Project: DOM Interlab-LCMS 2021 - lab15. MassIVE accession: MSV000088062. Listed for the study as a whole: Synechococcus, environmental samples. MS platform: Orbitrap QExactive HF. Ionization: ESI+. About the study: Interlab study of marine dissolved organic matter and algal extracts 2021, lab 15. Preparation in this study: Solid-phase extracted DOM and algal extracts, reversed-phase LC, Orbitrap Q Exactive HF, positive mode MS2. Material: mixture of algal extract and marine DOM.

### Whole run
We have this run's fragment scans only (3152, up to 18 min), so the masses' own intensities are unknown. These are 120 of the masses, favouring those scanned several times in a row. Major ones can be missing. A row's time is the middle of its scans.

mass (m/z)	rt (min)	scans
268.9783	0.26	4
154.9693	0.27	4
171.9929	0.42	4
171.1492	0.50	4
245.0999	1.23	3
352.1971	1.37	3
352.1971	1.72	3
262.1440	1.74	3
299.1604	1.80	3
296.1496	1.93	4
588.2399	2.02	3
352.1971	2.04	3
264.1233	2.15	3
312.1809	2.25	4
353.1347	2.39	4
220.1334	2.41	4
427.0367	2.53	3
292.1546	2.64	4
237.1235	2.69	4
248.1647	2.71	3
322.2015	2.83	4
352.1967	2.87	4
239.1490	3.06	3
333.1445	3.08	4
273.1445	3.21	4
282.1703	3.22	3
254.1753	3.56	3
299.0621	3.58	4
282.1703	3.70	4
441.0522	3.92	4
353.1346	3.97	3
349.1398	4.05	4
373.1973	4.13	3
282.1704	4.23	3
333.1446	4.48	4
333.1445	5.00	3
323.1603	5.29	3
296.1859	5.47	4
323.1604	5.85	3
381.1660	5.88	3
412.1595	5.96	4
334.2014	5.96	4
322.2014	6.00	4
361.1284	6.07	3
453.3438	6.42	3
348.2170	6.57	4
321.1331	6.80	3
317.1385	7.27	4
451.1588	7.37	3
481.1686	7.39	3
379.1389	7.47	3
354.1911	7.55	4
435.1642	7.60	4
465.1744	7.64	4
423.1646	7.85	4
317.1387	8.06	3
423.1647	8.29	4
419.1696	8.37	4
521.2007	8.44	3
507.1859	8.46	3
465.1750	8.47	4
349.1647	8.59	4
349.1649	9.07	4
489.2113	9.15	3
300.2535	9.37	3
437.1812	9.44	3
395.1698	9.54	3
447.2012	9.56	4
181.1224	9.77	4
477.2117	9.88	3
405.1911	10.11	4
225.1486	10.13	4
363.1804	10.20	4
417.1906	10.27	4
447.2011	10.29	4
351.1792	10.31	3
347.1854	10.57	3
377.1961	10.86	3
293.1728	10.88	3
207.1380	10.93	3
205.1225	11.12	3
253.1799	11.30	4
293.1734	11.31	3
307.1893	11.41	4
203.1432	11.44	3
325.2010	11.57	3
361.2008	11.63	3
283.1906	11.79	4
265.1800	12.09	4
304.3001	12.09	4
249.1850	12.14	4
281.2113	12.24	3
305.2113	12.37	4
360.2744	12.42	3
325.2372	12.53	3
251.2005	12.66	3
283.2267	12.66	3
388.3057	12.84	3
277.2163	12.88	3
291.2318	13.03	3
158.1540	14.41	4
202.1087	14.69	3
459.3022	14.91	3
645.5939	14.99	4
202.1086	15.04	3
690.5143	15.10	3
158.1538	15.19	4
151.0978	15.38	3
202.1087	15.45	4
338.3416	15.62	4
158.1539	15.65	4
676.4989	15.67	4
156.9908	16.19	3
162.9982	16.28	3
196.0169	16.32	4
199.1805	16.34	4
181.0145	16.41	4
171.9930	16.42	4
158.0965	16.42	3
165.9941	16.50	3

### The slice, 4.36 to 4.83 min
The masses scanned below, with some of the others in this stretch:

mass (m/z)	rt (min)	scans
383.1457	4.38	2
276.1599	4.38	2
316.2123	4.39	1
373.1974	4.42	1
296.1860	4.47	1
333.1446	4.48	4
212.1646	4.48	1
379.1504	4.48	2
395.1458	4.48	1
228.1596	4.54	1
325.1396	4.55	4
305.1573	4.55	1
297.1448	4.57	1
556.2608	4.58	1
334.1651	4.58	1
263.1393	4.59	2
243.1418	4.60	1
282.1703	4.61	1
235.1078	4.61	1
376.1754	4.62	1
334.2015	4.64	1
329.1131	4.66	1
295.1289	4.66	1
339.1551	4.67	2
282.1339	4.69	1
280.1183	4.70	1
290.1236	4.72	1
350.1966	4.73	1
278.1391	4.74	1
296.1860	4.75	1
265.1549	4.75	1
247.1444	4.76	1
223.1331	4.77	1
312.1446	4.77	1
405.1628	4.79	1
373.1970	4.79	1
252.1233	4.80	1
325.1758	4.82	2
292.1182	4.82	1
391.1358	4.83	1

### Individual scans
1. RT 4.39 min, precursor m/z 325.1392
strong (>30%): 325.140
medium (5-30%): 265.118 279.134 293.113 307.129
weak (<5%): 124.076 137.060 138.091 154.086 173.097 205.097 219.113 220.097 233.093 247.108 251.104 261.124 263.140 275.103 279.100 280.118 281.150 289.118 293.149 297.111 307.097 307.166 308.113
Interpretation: Ion C15H21N2O6+, likely [M+H]+ of C15H20N2O6; structure open. Estimated probability 0.78.
Fragment ions: 124.076 C7H10NO+; 137.060 C8H9O2+ (C7H12N2O4 lost); 138.091 C8H12NO+ (C7H9NO5 lost); 154.086 C8H12NO2+ (C7H9NO4 lost); 173.097 C12H13O+ (C3H8N2O5 lost); 205.097 C11H13N2O2+ (C4H8O4 lost); 219.113 C12H15N2O2+ (C3H6O4 lost); 220.097 C12H14NO3+ (C3H7NO3 lost); 233.093 C12H13N2O3+ (C3H8O3 lost); 247.108 C13H15N2O3+ (C2H6O3 lost); 251.104 C12H15N2O4+ (C3H6O2 lost); 261.124 C14H17N2O3+ (CH2O2 + H2O lost); 263.140 C14H19N2O3+ (CH2O3 lost); 265.118 C13H17N2O4+ (C2H4O2 lost); 275.103 C14H15N2O4+; 279.134 C14H19N2O4+ (CH2O2 lost); 281.150 C14H21N2O4+ (CO2 lost); 289.118 C15H17N2O4+ (2 H2O lost); 307.129 C15H19N2O5+ (H2O lost); 308.113 C15H18NO6+ (NH3 lost); 325.140 C15H21N2O6+ (precursor)

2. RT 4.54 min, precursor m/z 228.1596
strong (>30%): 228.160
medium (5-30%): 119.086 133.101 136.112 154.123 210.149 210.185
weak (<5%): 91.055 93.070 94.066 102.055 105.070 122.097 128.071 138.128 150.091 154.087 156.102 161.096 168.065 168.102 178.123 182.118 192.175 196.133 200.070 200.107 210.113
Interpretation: Ion C12H22NO3+, likely [M+H]+ of C12H21NO3; structure open. Estimated probability 0.87.
Fragment ions: 91.055 C7H7+; 93.070 C7H9+ (C5H13NO3 lost); 94.066 C6H8N+ (C6H14O3 lost); 102.055 C4H8NO2+ (C8H14O lost); 105.070 C8H9+; 119.086 C9H11+; 122.097 C8H12N+ (C4H10O3 lost); 128.071 C6H10NO2+ (C6H12O lost); 133.101 C10H13+; 136.112 C9H14N+ (C3H8O3 lost); 138.128 C9H16N+ (C3H6O3 lost); 150.091 C9H12NO+; 154.087 C8H12NO2+ (C4H10O lost); 154.123 C9H16NO+ (C3H6O2 lost); 156.102 C8H14NO2+ (C4H8O lost); 161.096 C11H13O+; 168.102 C9H14NO2+ (C3H8O lost); 178.123 C11H16NO+; 182.118 C10H16NO2+ (C2H6O lost); 196.133 C11H18NO2+ (CH4O lost); 210.149 C12H20NO2+ (H2O lost); 228.160 C12H22NO3+ (precursor)

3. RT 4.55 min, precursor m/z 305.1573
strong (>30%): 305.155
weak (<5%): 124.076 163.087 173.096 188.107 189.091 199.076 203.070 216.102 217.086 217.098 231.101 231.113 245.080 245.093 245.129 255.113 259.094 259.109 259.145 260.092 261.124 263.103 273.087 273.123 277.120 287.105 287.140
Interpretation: Small ions: 163.087 C9H11N2O+, 124.076 C7H10NO+. No confident formula. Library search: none.

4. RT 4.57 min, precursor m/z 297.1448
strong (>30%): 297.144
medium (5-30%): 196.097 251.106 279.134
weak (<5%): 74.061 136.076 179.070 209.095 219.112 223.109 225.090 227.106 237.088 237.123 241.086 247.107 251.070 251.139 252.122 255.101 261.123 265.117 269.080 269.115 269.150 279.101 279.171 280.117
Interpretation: Composition C14H21N2O5+; not identified further. A better scan would help confirm this.

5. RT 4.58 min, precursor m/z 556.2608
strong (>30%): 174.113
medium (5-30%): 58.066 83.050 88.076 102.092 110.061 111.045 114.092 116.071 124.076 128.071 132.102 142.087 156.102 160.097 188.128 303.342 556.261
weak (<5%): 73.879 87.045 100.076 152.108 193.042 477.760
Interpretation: Best ion formula, uncertain: C23H42NO14+. A better scan would help confirm this. Estimated probability 0.70.
Fragment ions: 58.066 C3H8N+; 83.050 C5H7O+; 87.045 C4H7O2+; 88.076 C4H10NO+; 100.076 C5H10NO+; 102.092 C5H12NO+; 110.061 C6H8NO+; 111.045 C6H7O2+; 114.092 C6H12NO+; 116.071 C5H10NO2+; 124.076 C7H10NO+; 128.071 C6H10NO2+; 132.102 C6H14NO2+; 142.087 C7H12NO2+; 152.108 C9H14NO+; 156.102 C8H14NO2+; 160.097 C7H14NO3+; 174.113 C8H16NO3+; 188.128 C9H18NO3+; 556.261 C23H42NO14+ (precursor)

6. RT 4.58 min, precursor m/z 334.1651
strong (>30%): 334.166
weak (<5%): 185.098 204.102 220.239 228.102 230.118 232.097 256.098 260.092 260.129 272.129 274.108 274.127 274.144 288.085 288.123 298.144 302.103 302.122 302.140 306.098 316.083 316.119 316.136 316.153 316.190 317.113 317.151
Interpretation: Best ion formula, uncertain: C18H24NO5+. A better scan would help confirm this.

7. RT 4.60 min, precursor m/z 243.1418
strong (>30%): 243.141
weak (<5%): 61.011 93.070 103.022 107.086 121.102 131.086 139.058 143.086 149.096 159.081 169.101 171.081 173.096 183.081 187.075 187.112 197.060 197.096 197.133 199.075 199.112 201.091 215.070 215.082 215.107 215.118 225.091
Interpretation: Small ions: 121.102 C9H13+, 107.086 C8H11+, 93.070 C7H9+. No confident formula. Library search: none.

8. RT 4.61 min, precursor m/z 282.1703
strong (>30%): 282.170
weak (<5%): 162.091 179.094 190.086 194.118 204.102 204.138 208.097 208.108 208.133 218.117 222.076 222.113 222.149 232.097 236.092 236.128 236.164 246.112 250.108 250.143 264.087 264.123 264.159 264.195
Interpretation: Ion C15H24NO4+, likely [M+H]+ of C15H23NO4; structure open.

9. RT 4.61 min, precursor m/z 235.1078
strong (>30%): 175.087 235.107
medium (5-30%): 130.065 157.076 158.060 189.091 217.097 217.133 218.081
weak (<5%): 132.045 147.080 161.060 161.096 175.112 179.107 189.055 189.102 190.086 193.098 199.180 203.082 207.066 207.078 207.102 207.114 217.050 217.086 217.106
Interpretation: Composition C12H15N2O3+; not identified further. Estimated probability 1.00.
Fragment ions: 130.065 C9H8N+ (C3H7NO3 lost); 147.080 C10H11O+ (C2H4N2O2 lost); 157.076 C10H9N2+ (C2H6O3 lost); 158.060 C10H8NO+ (C2H7NO2 lost); 161.096 C11H13O+ (CH2N2O2 lost); 175.087 C10H11N2O+ (C2H4O2 lost); 179.107 C11H15O2+ (CN2O lost); 189.055 C11H9O3+ (CH6N2 lost); 189.102 C11H13N2O+ (CH2O2 lost); 190.086 C11H12NO2+ (CH3NO lost); 193.098 C10H13N2O2+ (C2H2O lost); 203.082 C11H11N2O2+ (CH4O lost); 207.114 C11H15N2O2+ (CO lost); 217.097 C12H13N2O2+ (H2O lost); 218.081 C12H12NO3+ (NH3 lost); 235.107 C12H15N2O3+ (precursor)

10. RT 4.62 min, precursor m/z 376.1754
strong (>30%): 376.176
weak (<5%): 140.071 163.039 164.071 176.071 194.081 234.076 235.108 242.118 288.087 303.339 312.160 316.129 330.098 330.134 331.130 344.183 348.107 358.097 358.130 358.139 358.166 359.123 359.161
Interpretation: Best ion formula, uncertain: C20H26NO6+. A better scan would help confirm this.

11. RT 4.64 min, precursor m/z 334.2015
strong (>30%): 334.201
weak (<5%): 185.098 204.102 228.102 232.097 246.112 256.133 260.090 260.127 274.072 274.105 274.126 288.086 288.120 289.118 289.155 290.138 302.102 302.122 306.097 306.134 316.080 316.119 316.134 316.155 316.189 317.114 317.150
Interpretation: Best ion formula, uncertain: C19H28NO4+.

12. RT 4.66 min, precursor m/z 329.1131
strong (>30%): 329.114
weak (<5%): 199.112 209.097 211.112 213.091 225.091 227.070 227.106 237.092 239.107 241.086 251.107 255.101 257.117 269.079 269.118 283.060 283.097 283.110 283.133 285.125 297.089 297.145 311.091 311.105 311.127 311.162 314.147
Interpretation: Best ion formula, uncertain: C17H17N2O5+.

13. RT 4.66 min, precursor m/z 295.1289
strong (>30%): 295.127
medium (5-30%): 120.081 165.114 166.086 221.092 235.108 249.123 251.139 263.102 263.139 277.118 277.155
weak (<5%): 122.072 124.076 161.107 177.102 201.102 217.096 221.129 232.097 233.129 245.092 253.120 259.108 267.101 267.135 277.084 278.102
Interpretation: Losses from the precursor: H2O to 277.118, CO2 to 251.139, C2H4O2 to 235.108, C5H7NO3 to 166.086. Small ions: 165.114 C8H13N4+, 161.107 C10H13N2+, 124.076 C7H10NO+, 122.072 C6H8N3+, 120.081 C8H10N+. No confident formula. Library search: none.

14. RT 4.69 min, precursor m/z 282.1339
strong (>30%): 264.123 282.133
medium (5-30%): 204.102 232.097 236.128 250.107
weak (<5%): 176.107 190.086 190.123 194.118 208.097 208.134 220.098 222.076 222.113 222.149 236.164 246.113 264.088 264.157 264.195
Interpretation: Ion C14H20NO5+, likely [M+H]+ of C14H19NO5; structure open. Estimated probability 0.95.
Fragment ions: 176.107 C11H14NO+ (C3H6O4 lost); 190.086 C11H12NO2+ (C3H8O3 lost); 204.102 C12H14NO2+ (C2H6O3 lost); 208.134 C12H18NO2+ (C2H2O3 lost); 232.097 C13H14NO3+; 236.128 C13H18NO3+ (CH2O2 lost); 250.107 C13H16NO4+ (CH4O lost); 264.123 C14H18NO4+ (H2O lost); 282.133 C14H20NO5+ (precursor)

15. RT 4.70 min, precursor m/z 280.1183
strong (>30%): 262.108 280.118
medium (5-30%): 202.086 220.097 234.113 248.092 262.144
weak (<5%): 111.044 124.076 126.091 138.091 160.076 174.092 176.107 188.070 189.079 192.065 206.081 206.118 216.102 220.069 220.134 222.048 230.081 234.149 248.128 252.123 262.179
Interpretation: Composition C14H18NO5+; not identified further. Estimated probability 1.00.
Fragment ions: 138.091 C8H12NO+ (C6H6O4 lost); 160.076 C10H10NO+ (C4H8O4 lost); 174.092 C11H12NO+ (C3H6O4 lost); 202.086 C12H12NO2+ (C2H6O3 lost); 220.097 C12H14NO3+ (C2H4O2 lost); 230.081 C13H12NO3+; 234.113 C13H16NO3+ (CH2O2 lost); 248.092 C13H14NO4+ (CH4O lost); 262.108 C14H16NO4+ (H2O lost); 280.118 C14H18NO5+ (precursor)

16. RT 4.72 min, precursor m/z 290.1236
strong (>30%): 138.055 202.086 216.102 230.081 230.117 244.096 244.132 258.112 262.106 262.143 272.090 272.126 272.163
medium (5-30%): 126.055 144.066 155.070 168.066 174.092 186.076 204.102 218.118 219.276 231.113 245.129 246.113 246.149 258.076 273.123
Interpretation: Losses from the precursor: C6H10O4 to 144.066. Small ions: 168.066 C8H10NO3+, 155.070 C8H11O3+, 144.066 C6H10NO3+, 138.055 C7H8NO2+, 126.055 C6H8NO2+. No confident formula. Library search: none.

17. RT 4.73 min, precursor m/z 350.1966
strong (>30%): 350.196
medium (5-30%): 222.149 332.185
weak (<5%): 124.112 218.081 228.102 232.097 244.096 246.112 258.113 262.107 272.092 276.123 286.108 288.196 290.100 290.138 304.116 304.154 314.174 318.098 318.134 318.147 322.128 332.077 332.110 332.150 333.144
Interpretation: Best ion formula, uncertain: C19H28NO5+.

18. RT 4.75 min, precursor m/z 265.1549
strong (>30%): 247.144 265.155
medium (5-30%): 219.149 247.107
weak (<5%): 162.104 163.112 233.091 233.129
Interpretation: Composition C14H21N2O3+; not identified further. Estimated probability 1.00.
Ranked candidates for C14H20N2O3 [M+H]+: 5% CC(C)C(NC(=O)CNCc1ccccc1)C(=O)O; 4% Phenylalanylvaline, CC(C)C(NC(=O)C(N)Cc1ccccc1)C(=O)O; 4% Valylphenylalanine, CC(C)C(N)C(=O)NC(Cc1ccccc1)C(=O)O; 87% something else
Fragment ions: 219.149 C13H19N2O+ (CH2O2 lost); 247.144 C14H19N2O2+ (H2O lost); 265.155 C14H21N2O3+ (precursor)

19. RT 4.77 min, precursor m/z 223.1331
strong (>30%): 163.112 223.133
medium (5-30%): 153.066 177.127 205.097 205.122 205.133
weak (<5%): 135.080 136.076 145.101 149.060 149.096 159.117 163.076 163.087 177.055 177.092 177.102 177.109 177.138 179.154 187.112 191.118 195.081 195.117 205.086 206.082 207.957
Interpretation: Composition C13H19O3+; not identified further. Estimated probability 1.00.
Fragment ions: 135.080 C9H11O+ (C4H8O2 lost); 145.101 C11H13+ (C2H6O3 lost); 149.060 C9H9O2+ (C4H10O lost); 149.096 C10H13O+ (C3H6O2 lost); 159.117 C12H15+ (CH2O2 + H2O lost); 163.076 C10H11O2+ (C3H8O lost); 163.112 C11H15O+ (C2H4O2 lost); 177.092 C11H13O2+ (C2H6O lost); 177.127 C12H17O+ (CH2O2 lost); 187.112 C13H15O+ (2 H2O lost); 205.122 C13H17O2+ (H2O lost); 223.133 C13H19O3+ (precursor)

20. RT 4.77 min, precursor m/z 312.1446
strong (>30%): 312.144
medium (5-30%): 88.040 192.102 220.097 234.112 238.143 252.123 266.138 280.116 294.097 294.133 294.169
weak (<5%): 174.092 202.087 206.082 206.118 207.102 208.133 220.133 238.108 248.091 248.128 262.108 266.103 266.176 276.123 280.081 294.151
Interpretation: Ion C15H22NO6+, likely [M+H]+ of C15H21NO6; structure open. Estimated probability 0.78.
Fragment ions: 88.040 C3H6NO2+; 174.092 C11H12NO+ (C4H10O5 lost); 192.102 C11H14NO2+ (C4H8O4 lost); 202.087 C12H12NO2+; 206.082 C11H12NO3+ (C4H10O3 lost); 206.118 C12H16NO2+ (C3H6O4 lost); 207.102 C12H15O3+ (C3H7NO3 lost); 208.133 C12H18NO2+ (C3H4O4 lost); 220.097 C12H14NO3+ (C3H8O3 lost); 220.133 C13H18NO2+ (C2H4O4 lost); 234.112 C13H16NO3+ (C2H6O3 lost); 238.108 C12H16NO4+ (C3H6O2 lost); 248.091 C13H14NO4+; 248.128 C14H18NO3+ (CH2O2 + H2O lost); 252.123 C13H18NO4+ (C2H4O2 lost); 262.108 C14H16NO4+; 266.103 C13H16NO5+ (C2H6O lost); 276.123 C15H18NO4+ (2 H2O lost); 312.144 C15H22NO6+ (precursor)

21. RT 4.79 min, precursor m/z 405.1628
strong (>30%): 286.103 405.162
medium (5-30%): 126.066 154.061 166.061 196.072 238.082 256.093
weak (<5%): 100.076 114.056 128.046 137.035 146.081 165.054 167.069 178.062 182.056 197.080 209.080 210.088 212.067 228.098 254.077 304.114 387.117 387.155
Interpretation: Tentative formulas, best first: C16H21N8O5+, score 0.52. If right, neutral C16H20N8O5, [M+H]+. Under C16H21N8O5+: assigned product ions: 256.093 C10H14N3O5+, 238.082 C10H12N3O4+, 196.072 C8H10N3O3+, 166.061 C7H8N3O2+, 154.061 C6H8N3O2+, 146.081 C6H12NO3+, 126.066 C5H8N3O+. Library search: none.

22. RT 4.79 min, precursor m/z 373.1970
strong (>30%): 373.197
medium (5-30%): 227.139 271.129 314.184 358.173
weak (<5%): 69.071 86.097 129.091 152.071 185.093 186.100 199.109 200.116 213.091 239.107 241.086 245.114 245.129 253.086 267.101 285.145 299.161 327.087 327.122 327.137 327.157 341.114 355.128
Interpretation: Losses from the precursor: C6H10O4 to 227.139. Small ions: 152.071 C8H10NO2+, 129.091 C7H13O2+. Tentative formulas, best first: C17H29N2O7+, score 0.49. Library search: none.

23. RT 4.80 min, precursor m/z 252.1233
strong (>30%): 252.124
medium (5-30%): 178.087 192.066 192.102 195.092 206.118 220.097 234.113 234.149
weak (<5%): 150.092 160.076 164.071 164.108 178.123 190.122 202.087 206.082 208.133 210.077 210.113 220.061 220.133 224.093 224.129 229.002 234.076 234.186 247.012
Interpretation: Composition C13H18NO4+; not identified further. Estimated probability 1.00.
Fragment ions: 150.092 C9H12NO+ (C4H6O3 lost); 160.076 C10H10NO+ (C3H8O3 lost); 164.071 C9H10NO2+ (C4H8O2 lost); 164.108 C10H14NO+ (C3H4O3 lost); 178.087 C10H12NO2+ (C3H6O2 lost); 178.123 C11H16NO+ (C2H2O3 lost); 190.122 C12H16NO+ (CH2O3 lost); 192.066 C10H10NO3+ (C3H8O lost); 192.102 C11H14NO2+ (C2H4O2 lost); 202.087 C12H12NO2+; 206.082 C11H12NO3+ (C2H6O lost); 206.118 C12H16NO2+ (CH2O2 lost); 208.133 C12H18NO2+ (CO2 lost); 210.077 C10H12NO4+ (C3H6 lost); 210.113 C11H16NO3+ (C2H2O lost); 220.097 C12H14NO3+ (CH4O lost); 224.093 C11H14NO4+ (C2H4 lost); 224.129 C12H18NO3+ (CO lost); 234.113 C13H16NO3+ (H2O lost); 252.124 C13H18NO4+ (precursor)

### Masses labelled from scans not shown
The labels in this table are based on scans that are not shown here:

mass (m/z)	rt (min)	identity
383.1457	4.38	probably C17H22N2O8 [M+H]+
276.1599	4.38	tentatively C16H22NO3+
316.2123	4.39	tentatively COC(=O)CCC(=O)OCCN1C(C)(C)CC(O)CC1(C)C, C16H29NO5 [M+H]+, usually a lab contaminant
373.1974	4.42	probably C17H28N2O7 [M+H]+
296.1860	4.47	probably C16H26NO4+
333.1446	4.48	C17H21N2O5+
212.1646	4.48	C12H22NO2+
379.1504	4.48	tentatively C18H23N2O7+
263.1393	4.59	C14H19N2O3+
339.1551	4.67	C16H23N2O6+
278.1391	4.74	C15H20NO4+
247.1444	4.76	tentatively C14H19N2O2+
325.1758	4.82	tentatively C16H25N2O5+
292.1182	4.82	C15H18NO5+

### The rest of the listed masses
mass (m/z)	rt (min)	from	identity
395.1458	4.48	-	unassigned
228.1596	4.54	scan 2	probably C12H21NO3 [M+H]+
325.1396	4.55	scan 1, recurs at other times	probably C15H20N2O6 [M+H]+ (perhaps background, or a peak's tail)
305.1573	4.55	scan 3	unassigned
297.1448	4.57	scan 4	probably C14H21N2O5+
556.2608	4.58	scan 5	tentatively C23H42NO14+
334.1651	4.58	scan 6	tentatively C18H24NO5+
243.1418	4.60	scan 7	unassigned
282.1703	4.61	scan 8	probably C15H23NO4 [M+H]+
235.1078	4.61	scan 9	C12H15N2O3+
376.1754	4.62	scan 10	tentatively C20H26NO6+
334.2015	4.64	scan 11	tentatively C19H28NO4+
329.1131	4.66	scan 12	tentatively C17H17N2O5+
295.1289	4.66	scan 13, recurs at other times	unassigned (perhaps background, or a peak's tail)
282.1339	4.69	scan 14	probably C14H19NO5 [M+H]+
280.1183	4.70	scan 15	C14H18NO5+
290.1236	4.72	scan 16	unassigned
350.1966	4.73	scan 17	tentatively C19H28NO5+
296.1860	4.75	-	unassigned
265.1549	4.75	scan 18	C14H21N2O3+
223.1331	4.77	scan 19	C13H19O3+
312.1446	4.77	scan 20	probably C15H21NO6 [M+H]+
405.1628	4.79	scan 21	unassigned
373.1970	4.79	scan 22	unassigned
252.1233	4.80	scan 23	C13H18NO4+
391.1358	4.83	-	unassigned